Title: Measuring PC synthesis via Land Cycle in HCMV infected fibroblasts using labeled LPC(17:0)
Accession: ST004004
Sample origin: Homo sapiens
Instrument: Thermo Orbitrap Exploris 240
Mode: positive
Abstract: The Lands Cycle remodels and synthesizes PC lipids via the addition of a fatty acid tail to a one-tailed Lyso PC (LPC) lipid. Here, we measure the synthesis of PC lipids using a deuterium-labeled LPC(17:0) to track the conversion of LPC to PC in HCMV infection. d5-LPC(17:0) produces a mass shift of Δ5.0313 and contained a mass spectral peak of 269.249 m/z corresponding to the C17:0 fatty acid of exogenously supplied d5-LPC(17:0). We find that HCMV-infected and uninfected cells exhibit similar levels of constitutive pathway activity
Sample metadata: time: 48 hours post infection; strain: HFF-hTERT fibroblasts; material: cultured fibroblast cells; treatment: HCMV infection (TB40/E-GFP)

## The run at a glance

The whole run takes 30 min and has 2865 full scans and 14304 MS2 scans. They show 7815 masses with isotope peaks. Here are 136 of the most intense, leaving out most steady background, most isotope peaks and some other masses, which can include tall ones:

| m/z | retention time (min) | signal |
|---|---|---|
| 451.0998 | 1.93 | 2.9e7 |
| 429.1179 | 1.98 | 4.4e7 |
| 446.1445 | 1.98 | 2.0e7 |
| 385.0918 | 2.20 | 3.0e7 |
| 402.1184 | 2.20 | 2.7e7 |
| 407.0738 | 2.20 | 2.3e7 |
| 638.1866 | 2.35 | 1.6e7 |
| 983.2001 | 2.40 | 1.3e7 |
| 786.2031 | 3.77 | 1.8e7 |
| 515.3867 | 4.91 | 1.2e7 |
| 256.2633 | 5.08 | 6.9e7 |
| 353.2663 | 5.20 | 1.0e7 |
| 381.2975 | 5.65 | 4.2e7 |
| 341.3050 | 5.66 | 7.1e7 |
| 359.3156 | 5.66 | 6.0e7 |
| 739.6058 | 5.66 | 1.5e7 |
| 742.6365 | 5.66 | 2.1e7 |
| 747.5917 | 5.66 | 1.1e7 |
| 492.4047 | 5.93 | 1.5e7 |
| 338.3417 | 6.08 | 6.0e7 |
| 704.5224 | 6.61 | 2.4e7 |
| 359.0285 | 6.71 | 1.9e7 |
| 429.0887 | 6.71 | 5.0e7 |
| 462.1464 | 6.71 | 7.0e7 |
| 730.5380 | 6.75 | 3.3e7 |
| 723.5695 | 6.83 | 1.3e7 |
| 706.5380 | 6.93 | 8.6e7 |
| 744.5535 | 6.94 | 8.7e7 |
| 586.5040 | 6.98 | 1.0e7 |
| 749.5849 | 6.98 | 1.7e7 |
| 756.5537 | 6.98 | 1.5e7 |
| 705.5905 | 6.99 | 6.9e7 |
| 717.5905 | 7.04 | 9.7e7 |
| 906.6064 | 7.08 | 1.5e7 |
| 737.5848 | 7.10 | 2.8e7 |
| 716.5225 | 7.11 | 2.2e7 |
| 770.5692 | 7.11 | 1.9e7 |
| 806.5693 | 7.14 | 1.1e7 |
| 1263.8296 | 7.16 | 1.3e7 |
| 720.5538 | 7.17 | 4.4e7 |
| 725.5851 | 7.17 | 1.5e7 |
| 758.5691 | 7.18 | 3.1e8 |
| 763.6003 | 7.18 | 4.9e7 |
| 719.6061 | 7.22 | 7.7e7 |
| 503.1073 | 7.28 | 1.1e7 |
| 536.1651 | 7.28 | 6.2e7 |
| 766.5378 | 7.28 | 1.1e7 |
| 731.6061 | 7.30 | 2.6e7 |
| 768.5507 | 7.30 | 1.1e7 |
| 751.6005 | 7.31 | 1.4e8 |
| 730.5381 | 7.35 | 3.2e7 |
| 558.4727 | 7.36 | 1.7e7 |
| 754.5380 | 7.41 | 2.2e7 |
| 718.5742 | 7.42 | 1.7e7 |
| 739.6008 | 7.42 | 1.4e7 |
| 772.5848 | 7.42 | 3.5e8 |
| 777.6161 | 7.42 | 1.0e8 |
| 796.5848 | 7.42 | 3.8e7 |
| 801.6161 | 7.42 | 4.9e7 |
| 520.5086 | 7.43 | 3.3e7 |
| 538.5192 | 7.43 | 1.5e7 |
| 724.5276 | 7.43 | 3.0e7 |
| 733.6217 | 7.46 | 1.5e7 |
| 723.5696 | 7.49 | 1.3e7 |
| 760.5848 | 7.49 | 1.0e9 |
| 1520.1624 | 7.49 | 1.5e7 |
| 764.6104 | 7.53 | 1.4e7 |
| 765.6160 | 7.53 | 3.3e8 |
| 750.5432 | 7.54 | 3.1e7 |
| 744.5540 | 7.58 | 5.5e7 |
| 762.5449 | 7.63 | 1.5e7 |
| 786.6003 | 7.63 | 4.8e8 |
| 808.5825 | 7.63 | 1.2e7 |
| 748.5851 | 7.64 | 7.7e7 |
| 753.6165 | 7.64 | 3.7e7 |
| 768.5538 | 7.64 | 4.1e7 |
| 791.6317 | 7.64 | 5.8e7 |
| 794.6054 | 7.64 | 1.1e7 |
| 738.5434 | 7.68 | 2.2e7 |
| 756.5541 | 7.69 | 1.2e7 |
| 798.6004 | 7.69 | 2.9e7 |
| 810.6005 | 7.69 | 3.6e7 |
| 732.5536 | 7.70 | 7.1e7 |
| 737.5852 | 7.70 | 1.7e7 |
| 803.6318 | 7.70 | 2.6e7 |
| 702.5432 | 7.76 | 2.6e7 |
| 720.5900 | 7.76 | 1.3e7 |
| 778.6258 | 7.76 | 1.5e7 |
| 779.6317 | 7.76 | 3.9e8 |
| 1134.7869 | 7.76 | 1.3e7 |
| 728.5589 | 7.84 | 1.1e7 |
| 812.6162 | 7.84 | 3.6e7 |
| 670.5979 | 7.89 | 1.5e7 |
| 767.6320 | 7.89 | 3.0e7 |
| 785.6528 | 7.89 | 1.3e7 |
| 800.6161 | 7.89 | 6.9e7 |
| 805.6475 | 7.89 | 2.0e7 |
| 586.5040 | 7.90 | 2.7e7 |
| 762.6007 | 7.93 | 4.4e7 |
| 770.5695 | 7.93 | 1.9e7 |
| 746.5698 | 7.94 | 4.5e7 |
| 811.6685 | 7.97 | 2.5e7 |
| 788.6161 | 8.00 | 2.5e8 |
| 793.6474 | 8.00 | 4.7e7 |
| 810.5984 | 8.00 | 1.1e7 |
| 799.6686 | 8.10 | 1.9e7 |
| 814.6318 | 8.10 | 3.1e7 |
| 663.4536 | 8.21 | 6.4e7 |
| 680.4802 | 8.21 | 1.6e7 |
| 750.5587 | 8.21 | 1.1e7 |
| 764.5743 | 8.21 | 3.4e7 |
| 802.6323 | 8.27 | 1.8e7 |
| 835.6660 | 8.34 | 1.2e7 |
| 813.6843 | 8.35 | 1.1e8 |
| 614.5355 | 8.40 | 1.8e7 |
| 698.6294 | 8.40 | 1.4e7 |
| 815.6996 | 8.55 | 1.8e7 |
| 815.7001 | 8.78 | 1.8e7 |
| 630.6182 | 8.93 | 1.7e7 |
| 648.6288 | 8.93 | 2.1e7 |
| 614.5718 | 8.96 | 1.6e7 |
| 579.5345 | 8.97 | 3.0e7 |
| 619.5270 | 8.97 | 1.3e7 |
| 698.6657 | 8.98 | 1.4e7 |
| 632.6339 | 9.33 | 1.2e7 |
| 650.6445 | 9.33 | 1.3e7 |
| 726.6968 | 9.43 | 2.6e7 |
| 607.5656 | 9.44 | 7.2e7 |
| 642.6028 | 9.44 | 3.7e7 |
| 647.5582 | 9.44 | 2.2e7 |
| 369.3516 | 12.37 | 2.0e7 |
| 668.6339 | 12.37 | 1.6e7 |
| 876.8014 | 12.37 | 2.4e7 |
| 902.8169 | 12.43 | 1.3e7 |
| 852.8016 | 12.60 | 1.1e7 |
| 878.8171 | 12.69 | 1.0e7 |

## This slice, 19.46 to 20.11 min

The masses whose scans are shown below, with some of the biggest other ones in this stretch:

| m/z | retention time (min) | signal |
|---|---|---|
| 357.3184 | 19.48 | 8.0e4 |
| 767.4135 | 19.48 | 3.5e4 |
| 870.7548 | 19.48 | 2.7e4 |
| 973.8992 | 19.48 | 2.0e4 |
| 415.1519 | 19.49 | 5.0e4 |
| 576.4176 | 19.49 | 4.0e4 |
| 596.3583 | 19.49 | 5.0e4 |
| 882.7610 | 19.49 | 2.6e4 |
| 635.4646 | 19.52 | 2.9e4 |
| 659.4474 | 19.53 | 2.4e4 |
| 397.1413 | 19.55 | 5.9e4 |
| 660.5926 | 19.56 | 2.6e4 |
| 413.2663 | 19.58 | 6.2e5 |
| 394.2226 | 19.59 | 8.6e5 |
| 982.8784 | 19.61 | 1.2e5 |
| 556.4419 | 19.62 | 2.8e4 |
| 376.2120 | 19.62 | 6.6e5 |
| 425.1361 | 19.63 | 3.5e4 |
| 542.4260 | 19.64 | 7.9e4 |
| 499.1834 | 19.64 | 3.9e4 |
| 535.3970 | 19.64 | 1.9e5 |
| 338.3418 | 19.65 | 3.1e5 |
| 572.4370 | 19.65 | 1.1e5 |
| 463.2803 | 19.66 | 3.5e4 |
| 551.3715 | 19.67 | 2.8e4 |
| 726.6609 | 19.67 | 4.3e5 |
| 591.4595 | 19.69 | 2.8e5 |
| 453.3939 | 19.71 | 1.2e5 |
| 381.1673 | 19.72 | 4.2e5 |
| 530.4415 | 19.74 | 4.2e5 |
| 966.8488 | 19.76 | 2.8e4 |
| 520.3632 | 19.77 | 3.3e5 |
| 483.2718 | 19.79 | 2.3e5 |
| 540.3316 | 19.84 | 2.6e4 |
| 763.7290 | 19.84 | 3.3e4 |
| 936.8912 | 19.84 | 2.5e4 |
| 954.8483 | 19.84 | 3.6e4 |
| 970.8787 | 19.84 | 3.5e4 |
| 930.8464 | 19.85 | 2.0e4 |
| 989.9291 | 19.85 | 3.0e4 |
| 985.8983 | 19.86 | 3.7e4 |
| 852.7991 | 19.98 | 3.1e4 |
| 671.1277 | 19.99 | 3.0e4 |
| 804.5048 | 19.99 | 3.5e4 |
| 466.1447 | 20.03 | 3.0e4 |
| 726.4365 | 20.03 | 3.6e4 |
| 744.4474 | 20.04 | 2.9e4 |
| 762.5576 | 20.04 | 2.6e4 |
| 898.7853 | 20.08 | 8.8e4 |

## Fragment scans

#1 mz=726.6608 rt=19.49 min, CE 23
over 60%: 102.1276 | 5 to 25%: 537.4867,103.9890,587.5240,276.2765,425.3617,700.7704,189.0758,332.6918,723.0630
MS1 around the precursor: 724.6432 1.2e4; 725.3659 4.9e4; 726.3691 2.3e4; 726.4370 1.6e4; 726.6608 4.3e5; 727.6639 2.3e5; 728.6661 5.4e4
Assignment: Tentative composition C44H88NO6+. (p = 0.85). Likely class: Glycerolipids.
Peak formulas, by exact mass: 189.0758 C8H13O5+; 425.3617 C26H49O4+; 537.4867 C34H65O4+; 587.5240 C35H71O6+

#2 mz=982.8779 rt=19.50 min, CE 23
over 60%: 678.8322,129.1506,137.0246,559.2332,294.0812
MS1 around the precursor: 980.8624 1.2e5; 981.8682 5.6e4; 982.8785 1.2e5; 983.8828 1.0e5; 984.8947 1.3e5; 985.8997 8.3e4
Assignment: Tentative composition C63H116NO6+. This scan alone may not settle the call.

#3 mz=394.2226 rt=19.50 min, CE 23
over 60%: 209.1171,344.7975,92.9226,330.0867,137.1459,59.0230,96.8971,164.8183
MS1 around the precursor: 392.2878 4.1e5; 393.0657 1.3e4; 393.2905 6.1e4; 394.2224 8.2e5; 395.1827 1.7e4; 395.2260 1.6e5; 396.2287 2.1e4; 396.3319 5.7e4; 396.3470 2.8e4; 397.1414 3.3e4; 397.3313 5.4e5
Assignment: Tentative composition C21H32NO6+. Another ion of the same compound would help confirm this. Some main peaks are unassigned, so the spectrum may be mixed.

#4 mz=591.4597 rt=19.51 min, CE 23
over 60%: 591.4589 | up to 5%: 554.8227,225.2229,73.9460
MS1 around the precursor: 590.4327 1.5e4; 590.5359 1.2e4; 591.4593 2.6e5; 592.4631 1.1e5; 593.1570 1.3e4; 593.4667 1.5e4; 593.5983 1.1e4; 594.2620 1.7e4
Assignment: Tentative composition C34H64NaO6+. This scan alone may not settle the call.

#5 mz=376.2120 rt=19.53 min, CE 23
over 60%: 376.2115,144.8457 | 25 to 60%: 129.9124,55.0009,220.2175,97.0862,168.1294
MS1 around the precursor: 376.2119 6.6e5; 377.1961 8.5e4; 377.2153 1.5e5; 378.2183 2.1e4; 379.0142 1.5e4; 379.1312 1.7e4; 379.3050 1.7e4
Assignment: Composition C21H30NO5+; not identified further. This scan alone may not settle the call. Some main peaks are unassigned, so the spectrum may be mixed.

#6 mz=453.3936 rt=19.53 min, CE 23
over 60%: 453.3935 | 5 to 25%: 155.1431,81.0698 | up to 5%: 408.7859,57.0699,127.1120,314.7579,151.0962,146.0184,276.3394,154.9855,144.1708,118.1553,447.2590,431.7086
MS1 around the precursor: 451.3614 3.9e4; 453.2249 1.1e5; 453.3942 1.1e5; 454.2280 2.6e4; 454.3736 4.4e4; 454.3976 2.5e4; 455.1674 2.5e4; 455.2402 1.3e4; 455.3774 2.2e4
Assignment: Composition C28H53O4+; not identified further. This scan alone may not settle the call. The spectrum may be mixed.

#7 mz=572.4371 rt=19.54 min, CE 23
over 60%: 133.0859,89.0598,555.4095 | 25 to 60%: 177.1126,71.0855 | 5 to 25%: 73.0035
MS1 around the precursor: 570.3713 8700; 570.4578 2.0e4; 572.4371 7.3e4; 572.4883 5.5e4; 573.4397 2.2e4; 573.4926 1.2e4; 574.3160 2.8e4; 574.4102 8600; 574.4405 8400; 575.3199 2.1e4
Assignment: [M+NH4]+ of C28H58O10; a weak lead is CCCCCCCCCCOCCOCCOCCOCCOCCOCCOCCOCCOCCO or something close to it. (p = 0.53). Likely class: Organooxygen compounds.
Peak formulas, by exact mass: 71.0855 C5H11+; 89.0598 C4H9O2+; 133.0859 C6H13O3+; 177.1126 C8H17O4+; 555.4095 C28H59O10+

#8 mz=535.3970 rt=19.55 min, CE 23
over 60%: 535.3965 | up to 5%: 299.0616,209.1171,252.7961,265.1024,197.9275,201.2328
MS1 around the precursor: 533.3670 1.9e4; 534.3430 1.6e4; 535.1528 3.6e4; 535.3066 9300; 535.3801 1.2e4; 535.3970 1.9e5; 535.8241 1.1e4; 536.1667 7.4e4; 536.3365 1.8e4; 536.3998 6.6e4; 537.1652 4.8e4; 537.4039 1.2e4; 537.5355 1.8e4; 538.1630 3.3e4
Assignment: Reads as siloxane background ion. This scan alone may not settle the call. (p = 0.93)

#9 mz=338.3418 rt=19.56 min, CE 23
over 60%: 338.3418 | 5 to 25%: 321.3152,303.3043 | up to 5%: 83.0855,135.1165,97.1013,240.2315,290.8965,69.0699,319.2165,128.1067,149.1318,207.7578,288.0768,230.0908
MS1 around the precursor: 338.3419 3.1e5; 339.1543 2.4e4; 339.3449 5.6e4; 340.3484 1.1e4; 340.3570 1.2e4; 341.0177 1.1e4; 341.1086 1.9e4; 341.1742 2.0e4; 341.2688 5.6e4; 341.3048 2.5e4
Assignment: Likely the lipid FA 22:1 amide (C22H43NO, [M+H]+). (p = 0.78).
Peak formulas, by exact mass: 69.0699 C5H9+; 83.0855 C6H11+; 97.1013 C7H13+; 128.1067 C7H14NO+; 135.1165 C10H15+; 149.1318 C11H17+; 240.2315 C15H30NO+; 303.3043 C22H39+; 321.3152 C22H41O+; 338.3418 C22H44NO+ (precursor)

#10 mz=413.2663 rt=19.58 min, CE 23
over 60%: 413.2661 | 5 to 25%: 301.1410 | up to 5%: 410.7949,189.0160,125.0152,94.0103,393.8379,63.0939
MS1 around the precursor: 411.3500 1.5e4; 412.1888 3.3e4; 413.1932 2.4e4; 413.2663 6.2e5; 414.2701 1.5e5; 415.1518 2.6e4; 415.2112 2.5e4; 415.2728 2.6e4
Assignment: [M+Na]+ of C24H38O4; a weak lead is Dioctyl Phthalate, CCCCCCCCOC(=O)c1ccccc1C(=O)OCCCCCCCC or something close to it. (p = 0.61). Likely class: Benzene and substituted derivatives.
Peak formulas, by exact mass: 189.0160 C8H6NaO4+; 301.1410 C16H22NaO4+; 413.2661 C24H38NaO4+ (precursor)

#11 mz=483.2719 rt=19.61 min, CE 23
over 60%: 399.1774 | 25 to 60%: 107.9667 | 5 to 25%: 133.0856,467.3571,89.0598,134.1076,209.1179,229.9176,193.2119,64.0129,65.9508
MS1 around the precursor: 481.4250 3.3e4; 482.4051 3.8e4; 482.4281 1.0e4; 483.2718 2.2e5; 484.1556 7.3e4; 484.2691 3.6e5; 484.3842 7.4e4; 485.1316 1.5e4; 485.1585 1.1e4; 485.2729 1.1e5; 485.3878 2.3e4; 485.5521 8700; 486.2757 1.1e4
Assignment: No formula scored well. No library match.

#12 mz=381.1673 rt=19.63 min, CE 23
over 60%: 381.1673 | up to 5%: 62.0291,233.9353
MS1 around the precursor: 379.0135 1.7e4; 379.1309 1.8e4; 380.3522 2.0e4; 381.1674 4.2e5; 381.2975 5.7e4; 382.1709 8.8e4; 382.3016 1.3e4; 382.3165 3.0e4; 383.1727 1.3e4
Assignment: Tentative composition C21H26NaO5+. Another ion of the same compound would help confirm this.

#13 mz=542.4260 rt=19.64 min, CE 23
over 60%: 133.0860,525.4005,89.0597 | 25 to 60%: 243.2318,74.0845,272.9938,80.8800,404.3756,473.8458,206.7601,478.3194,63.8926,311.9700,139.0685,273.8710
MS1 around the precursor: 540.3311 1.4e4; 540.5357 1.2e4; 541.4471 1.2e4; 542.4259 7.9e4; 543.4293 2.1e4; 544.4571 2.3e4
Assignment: Composition C27H60NO9+; not identified further. This scan alone may not settle the call.

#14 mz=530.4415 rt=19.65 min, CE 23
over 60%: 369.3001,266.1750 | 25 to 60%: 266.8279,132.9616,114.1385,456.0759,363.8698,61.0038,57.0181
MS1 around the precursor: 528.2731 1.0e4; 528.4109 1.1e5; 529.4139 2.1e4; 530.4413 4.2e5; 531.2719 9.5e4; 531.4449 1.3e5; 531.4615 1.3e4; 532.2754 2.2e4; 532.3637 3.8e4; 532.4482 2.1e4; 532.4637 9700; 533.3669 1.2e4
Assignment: Tentative composition C30H60NO6+. Some main peaks are unassigned, so the spectrum may be mixed.

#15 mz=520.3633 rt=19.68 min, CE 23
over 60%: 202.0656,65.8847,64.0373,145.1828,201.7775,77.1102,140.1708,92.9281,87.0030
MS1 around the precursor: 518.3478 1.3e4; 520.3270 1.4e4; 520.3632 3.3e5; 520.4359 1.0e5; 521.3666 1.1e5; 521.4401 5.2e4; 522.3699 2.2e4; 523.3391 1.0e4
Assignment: Tentative composition C30H50NO6+. Some main peaks are unassigned, so the spectrum may be mixed.

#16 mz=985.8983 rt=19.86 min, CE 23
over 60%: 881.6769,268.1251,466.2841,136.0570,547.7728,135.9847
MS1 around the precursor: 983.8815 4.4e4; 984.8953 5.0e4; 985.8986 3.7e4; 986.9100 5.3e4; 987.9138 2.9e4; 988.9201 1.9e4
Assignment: Tentative composition C63H118NO6+. The selected precursor is its M+1 isotope peak.

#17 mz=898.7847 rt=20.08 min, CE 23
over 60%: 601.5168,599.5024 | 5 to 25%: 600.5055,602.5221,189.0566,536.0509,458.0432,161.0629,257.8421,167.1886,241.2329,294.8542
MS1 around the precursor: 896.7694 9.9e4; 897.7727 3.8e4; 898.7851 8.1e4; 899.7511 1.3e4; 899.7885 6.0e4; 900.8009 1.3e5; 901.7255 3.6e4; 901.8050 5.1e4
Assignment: Composition C57H104NO6+; not identified further.

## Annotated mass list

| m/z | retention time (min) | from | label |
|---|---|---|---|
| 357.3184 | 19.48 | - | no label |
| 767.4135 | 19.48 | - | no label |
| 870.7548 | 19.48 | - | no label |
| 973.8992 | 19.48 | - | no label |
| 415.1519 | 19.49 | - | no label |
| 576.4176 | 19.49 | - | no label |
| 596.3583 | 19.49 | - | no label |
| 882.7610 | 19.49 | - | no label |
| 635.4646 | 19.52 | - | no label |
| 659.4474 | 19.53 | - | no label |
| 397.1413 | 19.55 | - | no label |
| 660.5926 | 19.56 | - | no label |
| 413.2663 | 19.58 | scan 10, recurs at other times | tentatively Dioctyl Phthalate or an isomer, C24H38O4 [M+Na]+, usually a lab contaminant (perhaps background, or a peak's tail) |
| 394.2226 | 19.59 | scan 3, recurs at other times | tentatively C21H32NO6+ (the spectrum may be mixed) (perhaps background, or a peak's tail) |
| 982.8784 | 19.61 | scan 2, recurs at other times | tentatively C63H116NO6+ (perhaps background, or a peak's tail) |
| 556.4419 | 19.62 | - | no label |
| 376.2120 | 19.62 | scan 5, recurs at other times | probably C21H30NO5+ (the spectrum may be mixed) (perhaps background, or a peak's tail) |
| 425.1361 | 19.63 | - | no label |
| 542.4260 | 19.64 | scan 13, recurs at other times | probably C27H60NO9+ (perhaps background, or a peak's tail) |
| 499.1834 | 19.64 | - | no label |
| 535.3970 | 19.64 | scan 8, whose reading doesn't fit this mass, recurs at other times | no label (perhaps background, or a peak's tail) |
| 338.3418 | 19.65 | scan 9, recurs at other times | likely FA 22:1 amide, C22H43NO [M+H]+, usually a lab contaminant (perhaps background, or a peak's tail) |
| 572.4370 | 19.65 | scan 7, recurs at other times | tentatively CCCCCCCCCCOCCOCCOCCOCCOCCOCCOCCOCCOCCO or an isomer, C28H58O10 [M+NH4]+, usually a lab contaminant (perhaps background, or a peak's tail) |
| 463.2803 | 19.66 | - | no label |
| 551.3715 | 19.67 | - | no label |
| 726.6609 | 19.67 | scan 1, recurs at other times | tentatively C44H88NO6+ (perhaps background, or a peak's tail) |
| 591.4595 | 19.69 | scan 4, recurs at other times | tentatively C34H64NaO6+ (perhaps background, or a peak's tail) |
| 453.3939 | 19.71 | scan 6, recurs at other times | probably C28H53O4+ (the spectrum may be mixed) (perhaps background, or a peak's tail) |
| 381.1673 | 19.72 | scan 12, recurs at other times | tentatively C21H26NaO5+ (perhaps background, or a peak's tail) |
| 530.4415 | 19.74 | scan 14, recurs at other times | tentatively C30H60NO6+ (the spectrum may be mixed) (perhaps background, or a peak's tail) |
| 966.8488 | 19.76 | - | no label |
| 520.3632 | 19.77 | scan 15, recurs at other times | tentatively C30H50NO6+ (the spectrum may be mixed) (perhaps background, or a peak's tail) |
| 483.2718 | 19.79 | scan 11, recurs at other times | no label (perhaps background, or a peak's tail) |
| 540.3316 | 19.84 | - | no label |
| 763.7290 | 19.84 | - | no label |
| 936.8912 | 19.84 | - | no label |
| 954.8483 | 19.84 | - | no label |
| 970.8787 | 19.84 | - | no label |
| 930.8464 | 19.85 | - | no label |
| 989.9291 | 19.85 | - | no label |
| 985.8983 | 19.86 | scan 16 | perhaps an isotope peak of C63H118NO6+ |
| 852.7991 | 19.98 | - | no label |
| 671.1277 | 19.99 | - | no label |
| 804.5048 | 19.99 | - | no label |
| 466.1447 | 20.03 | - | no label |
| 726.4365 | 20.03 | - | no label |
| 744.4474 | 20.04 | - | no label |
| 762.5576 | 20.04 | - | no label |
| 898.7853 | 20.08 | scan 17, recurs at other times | probably C57H104NO6+ (perhaps background, or a peak's tail) |